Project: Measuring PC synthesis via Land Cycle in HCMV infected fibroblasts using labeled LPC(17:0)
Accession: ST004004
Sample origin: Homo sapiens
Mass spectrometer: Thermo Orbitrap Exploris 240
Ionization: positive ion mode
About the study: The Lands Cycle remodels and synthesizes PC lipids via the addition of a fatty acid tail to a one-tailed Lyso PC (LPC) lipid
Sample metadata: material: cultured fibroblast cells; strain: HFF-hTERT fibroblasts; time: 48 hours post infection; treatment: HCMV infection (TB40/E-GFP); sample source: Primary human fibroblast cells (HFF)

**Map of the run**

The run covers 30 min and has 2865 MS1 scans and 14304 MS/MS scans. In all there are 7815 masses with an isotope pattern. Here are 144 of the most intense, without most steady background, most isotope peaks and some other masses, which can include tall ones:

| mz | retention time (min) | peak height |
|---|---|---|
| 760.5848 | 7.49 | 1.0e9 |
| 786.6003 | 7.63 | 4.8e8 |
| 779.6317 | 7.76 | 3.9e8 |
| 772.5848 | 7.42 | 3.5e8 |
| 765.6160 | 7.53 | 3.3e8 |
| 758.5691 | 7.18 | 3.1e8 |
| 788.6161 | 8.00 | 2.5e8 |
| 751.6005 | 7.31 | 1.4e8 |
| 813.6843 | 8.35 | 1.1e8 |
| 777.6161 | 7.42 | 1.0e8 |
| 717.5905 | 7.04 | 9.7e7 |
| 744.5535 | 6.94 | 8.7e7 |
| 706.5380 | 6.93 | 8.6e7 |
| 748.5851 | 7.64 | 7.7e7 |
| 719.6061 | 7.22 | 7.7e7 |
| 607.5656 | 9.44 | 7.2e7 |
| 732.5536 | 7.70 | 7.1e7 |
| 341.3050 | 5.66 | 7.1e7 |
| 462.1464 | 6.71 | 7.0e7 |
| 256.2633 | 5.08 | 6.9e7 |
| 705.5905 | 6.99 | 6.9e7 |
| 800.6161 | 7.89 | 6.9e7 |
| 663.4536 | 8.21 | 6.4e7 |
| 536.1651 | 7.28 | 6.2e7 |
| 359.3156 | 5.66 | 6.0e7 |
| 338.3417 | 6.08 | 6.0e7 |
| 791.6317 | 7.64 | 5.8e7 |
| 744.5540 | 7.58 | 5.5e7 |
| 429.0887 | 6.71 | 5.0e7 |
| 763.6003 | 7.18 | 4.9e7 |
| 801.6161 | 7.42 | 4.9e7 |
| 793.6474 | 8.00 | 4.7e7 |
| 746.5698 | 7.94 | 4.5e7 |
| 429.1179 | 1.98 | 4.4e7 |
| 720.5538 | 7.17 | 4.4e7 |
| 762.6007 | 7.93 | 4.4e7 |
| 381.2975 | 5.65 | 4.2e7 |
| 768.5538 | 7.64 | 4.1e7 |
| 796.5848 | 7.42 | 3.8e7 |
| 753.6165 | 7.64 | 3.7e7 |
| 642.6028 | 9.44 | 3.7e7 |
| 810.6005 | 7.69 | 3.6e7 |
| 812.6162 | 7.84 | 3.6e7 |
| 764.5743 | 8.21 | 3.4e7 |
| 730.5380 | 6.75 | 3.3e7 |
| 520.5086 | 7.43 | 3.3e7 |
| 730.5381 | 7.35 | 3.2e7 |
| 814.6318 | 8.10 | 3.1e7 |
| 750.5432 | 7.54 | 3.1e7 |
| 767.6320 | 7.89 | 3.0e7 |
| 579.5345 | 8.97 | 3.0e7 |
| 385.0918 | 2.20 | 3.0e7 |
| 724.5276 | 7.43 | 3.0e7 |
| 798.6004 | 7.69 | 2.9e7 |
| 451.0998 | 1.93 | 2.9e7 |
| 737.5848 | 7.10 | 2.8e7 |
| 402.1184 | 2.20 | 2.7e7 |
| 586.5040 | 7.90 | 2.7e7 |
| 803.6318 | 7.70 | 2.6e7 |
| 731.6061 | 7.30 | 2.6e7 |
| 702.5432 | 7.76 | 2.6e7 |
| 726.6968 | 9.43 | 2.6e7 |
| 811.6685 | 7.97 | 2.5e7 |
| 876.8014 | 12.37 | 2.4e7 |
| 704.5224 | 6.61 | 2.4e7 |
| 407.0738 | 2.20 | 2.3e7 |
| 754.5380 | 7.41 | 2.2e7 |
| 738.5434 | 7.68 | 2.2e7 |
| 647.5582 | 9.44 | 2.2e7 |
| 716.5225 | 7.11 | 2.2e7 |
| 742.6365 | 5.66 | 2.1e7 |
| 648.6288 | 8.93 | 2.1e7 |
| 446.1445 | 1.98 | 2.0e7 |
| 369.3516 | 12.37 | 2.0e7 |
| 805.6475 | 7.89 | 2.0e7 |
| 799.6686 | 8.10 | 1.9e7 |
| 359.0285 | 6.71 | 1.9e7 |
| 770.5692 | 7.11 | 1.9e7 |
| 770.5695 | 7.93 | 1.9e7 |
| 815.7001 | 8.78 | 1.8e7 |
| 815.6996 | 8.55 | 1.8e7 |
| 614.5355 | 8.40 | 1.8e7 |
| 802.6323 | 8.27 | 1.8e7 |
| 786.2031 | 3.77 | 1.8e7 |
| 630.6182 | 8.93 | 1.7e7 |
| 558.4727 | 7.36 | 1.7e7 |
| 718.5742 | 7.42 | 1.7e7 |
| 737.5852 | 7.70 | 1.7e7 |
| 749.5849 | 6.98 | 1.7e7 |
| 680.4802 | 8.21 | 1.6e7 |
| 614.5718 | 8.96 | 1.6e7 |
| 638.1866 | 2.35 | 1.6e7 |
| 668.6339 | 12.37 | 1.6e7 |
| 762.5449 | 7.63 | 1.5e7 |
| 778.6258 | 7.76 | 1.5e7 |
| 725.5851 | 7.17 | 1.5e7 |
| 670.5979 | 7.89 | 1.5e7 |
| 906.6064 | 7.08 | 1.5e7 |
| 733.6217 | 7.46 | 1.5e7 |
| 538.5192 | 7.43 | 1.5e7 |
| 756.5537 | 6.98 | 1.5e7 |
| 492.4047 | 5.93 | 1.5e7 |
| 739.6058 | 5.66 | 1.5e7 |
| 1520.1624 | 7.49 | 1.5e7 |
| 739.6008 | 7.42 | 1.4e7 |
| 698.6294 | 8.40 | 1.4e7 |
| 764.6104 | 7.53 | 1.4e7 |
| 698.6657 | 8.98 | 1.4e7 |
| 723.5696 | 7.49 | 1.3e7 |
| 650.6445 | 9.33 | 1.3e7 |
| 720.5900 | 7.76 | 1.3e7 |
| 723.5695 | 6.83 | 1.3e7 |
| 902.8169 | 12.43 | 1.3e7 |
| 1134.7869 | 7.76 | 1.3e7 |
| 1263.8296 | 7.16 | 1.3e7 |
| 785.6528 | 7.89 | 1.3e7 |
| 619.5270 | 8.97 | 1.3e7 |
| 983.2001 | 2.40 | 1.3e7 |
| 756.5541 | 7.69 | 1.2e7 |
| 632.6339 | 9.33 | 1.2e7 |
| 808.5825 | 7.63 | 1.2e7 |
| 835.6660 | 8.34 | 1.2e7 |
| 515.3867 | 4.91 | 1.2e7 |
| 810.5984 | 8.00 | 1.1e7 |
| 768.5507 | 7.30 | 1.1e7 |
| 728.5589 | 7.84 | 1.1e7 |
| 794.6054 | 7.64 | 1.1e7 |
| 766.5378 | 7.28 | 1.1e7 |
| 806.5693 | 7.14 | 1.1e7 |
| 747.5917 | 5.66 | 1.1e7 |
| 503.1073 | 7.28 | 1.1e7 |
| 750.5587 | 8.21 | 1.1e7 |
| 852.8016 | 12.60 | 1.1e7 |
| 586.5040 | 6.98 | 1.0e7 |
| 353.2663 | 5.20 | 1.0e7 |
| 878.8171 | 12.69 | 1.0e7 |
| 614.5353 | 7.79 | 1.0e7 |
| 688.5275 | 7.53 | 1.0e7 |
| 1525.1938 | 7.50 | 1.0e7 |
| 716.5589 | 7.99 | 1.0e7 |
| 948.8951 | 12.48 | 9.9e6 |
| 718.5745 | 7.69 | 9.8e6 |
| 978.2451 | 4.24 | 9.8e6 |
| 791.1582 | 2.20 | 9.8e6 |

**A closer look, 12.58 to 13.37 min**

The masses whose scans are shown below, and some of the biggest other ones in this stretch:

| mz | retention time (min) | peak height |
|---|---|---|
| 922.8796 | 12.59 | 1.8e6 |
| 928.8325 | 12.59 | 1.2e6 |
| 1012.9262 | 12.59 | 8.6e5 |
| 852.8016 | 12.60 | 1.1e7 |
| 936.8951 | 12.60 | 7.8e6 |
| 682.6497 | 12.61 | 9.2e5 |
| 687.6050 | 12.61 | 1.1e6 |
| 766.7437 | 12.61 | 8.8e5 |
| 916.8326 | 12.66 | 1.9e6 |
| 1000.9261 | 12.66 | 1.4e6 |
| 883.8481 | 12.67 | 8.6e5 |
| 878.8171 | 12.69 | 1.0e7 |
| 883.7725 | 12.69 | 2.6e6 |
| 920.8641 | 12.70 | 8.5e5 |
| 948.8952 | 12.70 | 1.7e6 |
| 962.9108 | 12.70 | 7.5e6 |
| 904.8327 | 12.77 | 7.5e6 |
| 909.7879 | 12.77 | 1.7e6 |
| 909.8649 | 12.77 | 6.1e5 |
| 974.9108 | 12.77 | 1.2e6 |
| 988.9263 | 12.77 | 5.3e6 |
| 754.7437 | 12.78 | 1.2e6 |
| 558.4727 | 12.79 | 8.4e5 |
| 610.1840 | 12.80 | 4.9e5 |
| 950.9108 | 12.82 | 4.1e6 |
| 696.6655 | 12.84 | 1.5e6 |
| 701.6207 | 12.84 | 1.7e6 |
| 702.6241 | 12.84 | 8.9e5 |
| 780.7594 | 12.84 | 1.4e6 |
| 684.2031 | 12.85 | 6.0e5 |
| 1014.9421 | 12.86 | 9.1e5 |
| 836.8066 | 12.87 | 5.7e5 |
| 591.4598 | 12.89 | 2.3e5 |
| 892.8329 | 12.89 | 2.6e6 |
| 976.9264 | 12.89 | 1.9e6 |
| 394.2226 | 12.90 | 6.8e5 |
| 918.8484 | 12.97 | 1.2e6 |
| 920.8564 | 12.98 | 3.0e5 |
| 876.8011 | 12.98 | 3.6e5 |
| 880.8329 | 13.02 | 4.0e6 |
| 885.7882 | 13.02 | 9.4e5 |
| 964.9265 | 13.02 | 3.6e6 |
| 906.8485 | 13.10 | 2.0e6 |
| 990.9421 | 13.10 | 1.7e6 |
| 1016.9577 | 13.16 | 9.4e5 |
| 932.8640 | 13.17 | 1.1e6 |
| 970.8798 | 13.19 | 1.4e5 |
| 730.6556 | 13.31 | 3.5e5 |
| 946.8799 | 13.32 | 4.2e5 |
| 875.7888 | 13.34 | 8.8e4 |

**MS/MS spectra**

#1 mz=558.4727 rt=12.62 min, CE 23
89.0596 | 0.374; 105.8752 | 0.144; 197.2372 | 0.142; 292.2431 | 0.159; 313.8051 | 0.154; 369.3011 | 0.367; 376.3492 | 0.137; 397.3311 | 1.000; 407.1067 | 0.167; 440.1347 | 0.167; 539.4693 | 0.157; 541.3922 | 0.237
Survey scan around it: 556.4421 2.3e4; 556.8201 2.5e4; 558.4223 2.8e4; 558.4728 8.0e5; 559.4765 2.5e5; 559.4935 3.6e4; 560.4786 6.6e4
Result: Ion formula probably C32H64NO6+.

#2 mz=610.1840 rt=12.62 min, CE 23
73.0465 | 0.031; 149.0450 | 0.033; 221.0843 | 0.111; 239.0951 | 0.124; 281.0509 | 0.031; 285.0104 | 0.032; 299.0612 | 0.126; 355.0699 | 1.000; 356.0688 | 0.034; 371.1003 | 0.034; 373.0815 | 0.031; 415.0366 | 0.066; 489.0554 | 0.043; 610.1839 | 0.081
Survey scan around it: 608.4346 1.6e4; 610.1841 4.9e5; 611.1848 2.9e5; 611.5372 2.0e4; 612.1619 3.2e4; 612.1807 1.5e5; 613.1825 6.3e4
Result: Reads as siloxane background ion. Confidence 0.95.

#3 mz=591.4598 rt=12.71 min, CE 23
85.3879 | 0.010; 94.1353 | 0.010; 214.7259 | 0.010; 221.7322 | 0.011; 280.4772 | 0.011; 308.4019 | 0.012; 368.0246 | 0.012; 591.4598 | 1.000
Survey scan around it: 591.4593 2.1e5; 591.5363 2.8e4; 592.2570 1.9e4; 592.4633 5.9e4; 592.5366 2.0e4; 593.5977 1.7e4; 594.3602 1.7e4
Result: Composition C34H64NaO6+; not identified further. This ion alone may not settle the call.

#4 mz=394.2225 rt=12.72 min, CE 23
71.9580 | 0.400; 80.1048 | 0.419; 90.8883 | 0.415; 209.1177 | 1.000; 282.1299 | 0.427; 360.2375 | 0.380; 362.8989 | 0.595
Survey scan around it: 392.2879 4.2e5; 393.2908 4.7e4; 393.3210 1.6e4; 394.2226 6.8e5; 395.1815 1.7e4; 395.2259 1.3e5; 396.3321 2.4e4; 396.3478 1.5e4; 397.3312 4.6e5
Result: Ion formula probably C21H32NO6+. A better scan would help confirm this.

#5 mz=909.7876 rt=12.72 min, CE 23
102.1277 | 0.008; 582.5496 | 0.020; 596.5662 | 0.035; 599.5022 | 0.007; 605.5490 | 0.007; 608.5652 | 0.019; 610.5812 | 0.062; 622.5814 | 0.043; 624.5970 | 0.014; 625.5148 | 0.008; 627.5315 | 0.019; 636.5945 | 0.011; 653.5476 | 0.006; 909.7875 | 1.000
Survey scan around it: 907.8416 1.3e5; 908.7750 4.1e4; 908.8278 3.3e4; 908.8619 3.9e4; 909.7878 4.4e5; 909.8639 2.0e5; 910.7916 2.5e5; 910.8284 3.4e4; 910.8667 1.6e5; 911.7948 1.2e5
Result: Ion formula probably C57H106NaO6+.

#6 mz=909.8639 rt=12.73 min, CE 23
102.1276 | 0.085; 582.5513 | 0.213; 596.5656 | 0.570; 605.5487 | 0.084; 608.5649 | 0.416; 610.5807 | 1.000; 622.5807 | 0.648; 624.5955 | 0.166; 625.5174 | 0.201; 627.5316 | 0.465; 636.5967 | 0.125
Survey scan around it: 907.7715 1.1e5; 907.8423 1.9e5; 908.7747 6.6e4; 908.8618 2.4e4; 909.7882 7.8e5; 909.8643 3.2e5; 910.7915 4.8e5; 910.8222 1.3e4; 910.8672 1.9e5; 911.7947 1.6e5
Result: Ion formula probably C57H114NO6+. What was isolated is the M+1 isotope of that ion. The spectrum may be mixed.

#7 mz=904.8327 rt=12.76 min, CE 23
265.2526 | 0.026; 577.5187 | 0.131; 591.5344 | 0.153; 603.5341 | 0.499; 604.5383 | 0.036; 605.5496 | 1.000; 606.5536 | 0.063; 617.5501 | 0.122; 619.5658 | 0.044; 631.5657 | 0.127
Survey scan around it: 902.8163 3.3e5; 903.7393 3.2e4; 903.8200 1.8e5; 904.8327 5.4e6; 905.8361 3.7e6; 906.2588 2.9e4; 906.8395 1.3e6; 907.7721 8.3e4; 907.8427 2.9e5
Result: [M+NH4]+ of TG 54:2, C57H106O6 (rule-based lipid annotation).
Assigned peaks:
  577.5187 C37H69O4+
  591.5344 C38H71O4+
  603.5341 C39H71O4+
  605.5496 C39H73O4+
  617.5501 C40H73O4+
  619.5658 C40H75O4+
  631.5657 C41H75O4+

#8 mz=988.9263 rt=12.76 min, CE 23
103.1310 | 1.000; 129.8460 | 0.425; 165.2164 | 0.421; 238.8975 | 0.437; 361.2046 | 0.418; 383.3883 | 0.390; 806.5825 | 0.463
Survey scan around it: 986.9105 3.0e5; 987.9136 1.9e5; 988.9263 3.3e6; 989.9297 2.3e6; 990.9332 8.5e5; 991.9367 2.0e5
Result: Ion formula probably C63H122NO6+. Much of the strong signal is not assigned to this ion.

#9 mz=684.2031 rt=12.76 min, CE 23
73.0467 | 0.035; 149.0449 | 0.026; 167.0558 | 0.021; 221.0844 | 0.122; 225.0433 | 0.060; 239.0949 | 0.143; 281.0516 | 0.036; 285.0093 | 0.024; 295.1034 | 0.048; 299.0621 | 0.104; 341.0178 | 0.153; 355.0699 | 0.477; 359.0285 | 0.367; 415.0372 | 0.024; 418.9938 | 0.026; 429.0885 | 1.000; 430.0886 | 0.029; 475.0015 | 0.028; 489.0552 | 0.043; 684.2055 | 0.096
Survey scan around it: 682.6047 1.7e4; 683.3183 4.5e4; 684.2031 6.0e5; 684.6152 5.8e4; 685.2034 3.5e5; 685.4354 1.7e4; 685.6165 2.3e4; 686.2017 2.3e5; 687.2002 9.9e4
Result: Reads as siloxane background ion. Confidence 0.95.

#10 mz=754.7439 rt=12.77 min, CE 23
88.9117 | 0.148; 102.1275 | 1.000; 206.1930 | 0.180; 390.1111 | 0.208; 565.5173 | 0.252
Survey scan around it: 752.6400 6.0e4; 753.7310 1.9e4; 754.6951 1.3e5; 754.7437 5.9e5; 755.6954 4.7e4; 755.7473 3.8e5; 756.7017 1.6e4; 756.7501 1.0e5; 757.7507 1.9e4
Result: Ion formula probably C51H96NO2+. A better scan would help confirm this. Confidence 0.78.

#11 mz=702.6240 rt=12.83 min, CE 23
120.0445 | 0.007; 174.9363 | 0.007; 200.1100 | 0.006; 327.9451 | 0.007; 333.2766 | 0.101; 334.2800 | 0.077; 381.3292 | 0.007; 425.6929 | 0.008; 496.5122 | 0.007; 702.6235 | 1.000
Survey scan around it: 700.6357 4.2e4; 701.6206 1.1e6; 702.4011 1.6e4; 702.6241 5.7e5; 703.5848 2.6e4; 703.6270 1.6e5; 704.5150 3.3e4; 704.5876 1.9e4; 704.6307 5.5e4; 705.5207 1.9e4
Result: A weak lead: CE 20:1, C47H82O2, [M+Na]+. What was isolated is the M+1 isotope of that ion. Confidence 0.59.

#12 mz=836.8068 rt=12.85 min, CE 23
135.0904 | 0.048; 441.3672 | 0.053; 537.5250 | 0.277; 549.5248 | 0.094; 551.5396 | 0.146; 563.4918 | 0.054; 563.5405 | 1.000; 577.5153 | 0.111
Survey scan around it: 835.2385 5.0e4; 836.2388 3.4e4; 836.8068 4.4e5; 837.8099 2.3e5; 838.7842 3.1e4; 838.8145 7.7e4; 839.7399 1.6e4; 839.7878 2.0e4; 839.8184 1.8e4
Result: Ion formula probably C53H106NO5+.
Assigned peaks:
  537.5250 C35H69O3+
  549.5248 C36H69O3+
  551.5396 C36H71O3+
  563.5405 C37H71O3+

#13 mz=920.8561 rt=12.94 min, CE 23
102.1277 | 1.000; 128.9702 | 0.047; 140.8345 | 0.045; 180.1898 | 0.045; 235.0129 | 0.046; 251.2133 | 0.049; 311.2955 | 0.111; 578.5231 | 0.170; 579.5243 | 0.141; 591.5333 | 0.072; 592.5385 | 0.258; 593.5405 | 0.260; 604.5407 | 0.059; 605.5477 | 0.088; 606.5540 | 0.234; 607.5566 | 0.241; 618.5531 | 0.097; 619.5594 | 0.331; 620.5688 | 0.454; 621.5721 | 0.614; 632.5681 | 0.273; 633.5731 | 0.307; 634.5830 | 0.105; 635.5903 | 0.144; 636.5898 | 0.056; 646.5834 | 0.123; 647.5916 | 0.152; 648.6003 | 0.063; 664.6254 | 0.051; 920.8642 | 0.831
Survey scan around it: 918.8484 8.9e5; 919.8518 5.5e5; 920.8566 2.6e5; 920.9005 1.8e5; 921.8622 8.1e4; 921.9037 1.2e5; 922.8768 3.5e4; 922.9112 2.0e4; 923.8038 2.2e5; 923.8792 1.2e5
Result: Ion formula probably C58H112NO6+. What was isolated is the M+2 isotope of that ion.

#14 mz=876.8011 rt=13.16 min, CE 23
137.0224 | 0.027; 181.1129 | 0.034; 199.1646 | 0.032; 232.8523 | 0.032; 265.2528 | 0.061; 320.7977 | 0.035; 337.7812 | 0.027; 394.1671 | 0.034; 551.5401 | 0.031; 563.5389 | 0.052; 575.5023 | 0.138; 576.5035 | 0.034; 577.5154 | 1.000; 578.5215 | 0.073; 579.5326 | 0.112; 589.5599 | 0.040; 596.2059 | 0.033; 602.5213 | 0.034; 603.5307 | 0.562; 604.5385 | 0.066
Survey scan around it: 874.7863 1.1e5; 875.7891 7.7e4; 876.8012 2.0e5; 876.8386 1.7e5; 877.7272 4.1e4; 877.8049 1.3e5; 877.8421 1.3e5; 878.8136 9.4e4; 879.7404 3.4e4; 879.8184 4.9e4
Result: Composition C55H106NO6+; not identified further. A better scan would help confirm this.

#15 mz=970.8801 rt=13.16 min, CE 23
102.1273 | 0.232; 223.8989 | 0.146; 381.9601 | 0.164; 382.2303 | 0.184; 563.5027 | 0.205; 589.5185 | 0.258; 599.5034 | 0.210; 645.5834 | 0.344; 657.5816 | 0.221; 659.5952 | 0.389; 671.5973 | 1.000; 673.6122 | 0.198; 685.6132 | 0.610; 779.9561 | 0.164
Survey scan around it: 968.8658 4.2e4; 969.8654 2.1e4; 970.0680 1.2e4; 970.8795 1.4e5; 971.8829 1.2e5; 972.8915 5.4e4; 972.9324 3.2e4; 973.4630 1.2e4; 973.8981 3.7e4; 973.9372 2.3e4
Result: Composition C62H116NO6+; not identified further. Confidence 1.00.
Assigned peaks:
  563.5027 C36H67O4+
  589.5185 C38H69O4+
  599.5034 C39H67O4+
  657.5816 C43H77O4+
  659.5952 C43H79O4+
  671.5973 C44H79O4+
  673.6122 C44H81O4+
  685.6132 C45H81O4+

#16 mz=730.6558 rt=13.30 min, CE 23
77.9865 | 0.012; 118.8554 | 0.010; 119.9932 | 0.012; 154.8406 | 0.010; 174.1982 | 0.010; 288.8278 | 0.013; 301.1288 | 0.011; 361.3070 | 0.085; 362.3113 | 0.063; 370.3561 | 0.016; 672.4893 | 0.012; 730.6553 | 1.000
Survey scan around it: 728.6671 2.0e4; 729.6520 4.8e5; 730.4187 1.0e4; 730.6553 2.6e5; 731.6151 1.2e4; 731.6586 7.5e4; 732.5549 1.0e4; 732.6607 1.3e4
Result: Ion formula probably C49H86NaO2+. What was isolated is the M+1 isotope of that ion.

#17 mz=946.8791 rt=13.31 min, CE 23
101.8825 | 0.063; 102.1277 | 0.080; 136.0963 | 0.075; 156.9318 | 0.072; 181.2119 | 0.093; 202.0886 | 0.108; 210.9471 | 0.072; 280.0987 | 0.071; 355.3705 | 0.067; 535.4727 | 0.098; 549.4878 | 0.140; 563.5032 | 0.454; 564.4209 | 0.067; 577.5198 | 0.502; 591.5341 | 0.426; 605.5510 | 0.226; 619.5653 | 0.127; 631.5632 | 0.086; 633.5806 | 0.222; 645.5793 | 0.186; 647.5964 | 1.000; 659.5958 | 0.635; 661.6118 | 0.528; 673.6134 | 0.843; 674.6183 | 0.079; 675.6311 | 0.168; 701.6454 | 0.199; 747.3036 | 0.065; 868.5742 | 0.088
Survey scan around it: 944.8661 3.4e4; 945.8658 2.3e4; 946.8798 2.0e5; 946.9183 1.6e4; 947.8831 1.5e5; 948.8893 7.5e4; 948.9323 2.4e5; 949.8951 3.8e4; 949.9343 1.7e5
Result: Lipid: TG 57:2 (C60H112O6, [M+NH4]+). Only the total of carbons and double bonds is known.
Assigned peaks:
  102.1277 C6H16N+
  136.0963 C5H14NO3+
  535.4727 C34H63O4+
  549.4878 C35H65O4+
  563.5032 C36H67O4+
  577.5198 C37H69O4+
  591.5341 C38H71O4+
  605.5510 C39H73O4+
  619.5653 C40H75O4+
  633.5806 C41H77O4+
  647.5964 C42H79O4+
  659.5958 C43H79O4+
  661.6118 C43H81O4+
  673.6134 C44H81O4+
  701.6454 C46H85O4+

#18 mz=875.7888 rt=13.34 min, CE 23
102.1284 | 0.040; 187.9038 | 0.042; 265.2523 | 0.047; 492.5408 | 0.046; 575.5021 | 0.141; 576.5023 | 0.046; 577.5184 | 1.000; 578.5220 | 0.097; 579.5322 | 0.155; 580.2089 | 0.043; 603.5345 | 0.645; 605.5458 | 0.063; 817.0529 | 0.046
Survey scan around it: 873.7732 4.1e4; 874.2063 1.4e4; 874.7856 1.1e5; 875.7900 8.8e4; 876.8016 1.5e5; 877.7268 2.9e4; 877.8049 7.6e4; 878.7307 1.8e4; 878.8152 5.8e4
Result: Ion formula probably C55H104NO6+.

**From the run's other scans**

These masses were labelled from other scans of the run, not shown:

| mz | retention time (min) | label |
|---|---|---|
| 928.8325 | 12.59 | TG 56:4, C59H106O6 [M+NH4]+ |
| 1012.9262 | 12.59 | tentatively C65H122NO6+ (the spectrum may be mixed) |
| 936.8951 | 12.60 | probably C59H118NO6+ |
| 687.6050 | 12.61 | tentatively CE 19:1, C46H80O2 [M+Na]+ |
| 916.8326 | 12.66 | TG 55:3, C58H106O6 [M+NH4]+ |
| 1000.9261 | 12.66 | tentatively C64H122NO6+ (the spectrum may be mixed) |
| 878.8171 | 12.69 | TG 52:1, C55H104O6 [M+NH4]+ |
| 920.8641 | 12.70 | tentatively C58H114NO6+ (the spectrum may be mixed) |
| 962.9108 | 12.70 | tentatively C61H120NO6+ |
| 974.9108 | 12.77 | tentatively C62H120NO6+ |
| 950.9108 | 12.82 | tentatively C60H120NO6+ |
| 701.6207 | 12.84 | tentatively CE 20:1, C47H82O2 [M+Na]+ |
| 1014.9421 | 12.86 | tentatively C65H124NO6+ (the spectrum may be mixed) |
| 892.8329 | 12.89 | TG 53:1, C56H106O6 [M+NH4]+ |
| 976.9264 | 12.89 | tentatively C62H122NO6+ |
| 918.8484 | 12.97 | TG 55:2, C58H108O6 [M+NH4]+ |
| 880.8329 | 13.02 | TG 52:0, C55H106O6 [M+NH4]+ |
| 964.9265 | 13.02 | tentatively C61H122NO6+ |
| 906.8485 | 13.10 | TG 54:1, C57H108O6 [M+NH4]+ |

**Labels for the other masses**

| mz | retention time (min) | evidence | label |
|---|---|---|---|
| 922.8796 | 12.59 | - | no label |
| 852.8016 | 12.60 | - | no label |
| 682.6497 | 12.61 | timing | probably [M+NH4]+ of the molecule that gives 687.6050 (tentatively CE 19:1) |
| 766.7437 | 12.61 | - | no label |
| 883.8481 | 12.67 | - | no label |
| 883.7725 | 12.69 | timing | probably [M+Na]+ of the molecule that gives 878.8171 (TG 52:1) |
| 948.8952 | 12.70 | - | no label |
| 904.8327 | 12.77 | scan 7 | TG 54:2, C57H106O6 [M+NH4]+ |
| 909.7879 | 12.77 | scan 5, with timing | probably [M+Na]+ of the molecule that gives 904.8327 (TG 54:2) |
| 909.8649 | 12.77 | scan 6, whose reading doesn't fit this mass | no label |
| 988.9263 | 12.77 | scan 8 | tentatively C63H122NO6+ (the spectrum may be mixed) |
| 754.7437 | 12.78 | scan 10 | tentatively C51H96NO2+ |
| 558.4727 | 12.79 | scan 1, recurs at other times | tentatively C32H64NO6+ (perhaps background, or a peak's tail) |
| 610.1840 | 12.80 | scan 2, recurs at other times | probably a siloxane background ion (perhaps background, or a peak's tail) |
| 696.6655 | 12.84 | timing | probably [M+NH4]+ of the molecule that gives 701.6207 (tentatively CE 20:1) |
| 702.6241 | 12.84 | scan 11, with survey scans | probably an isotope peak of 701.6207 |
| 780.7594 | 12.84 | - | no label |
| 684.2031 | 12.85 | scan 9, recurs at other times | probably a siloxane background ion (perhaps background, or a peak's tail) |
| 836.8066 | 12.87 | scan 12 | tentatively C53H106NO5+ |
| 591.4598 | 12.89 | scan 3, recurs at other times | probably C34H64NaO6+ (perhaps background, or a peak's tail) |
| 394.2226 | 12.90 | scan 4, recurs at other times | tentatively C21H32NO6+ (perhaps background, or a peak's tail) |
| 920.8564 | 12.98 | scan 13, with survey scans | probably an isotope peak of 918.8484 |
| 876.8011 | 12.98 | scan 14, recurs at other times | probably C55H106NO6+ (perhaps background, or a peak's tail) |
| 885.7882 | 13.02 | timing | probably [M+Na]+ of the molecule that gives 880.8329 (TG 52:0) |
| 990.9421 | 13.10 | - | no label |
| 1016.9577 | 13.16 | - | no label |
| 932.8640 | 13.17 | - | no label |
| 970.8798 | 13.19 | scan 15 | C62H116NO6+ |
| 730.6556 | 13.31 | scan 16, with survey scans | probably an isotope peak of 729.6522 |
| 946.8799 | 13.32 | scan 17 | TG 57:2, C60H112O6 [M+NH4]+ |
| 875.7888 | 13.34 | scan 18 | perhaps an isotope peak of C55H104NO6+ |

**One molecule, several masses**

- At 12.61 min, 2 masses probably come from one molecule, tentatively CE 19:1 (C46H80O2): 687.6050 [M+Na]+ and 682.6497 [M+NH4]+.
- At 12.69 min, 2 masses probably come from one molecule, TG 52:1 (C55H104O6): 878.8171 [M+NH4]+ and 883.7725 [M+Na]+.
- At 12.77 min, 2 masses probably come from one molecule, TG 54:2 (C57H106O6): 904.8327 [M+NH4]+ and 909.7879 [M+Na]+.
- At 12.84 min, 2 masses probably come from one molecule, tentatively CE 20:1 (C47H82O2): 701.6207 [M+Na]+ and 696.6655 [M+NH4]+.
- At 13.02 min, 2 masses probably come from one molecule, TG 52:0 (C55H106O6): 880.8329 [M+NH4]+ and 885.7882 [M+Na]+.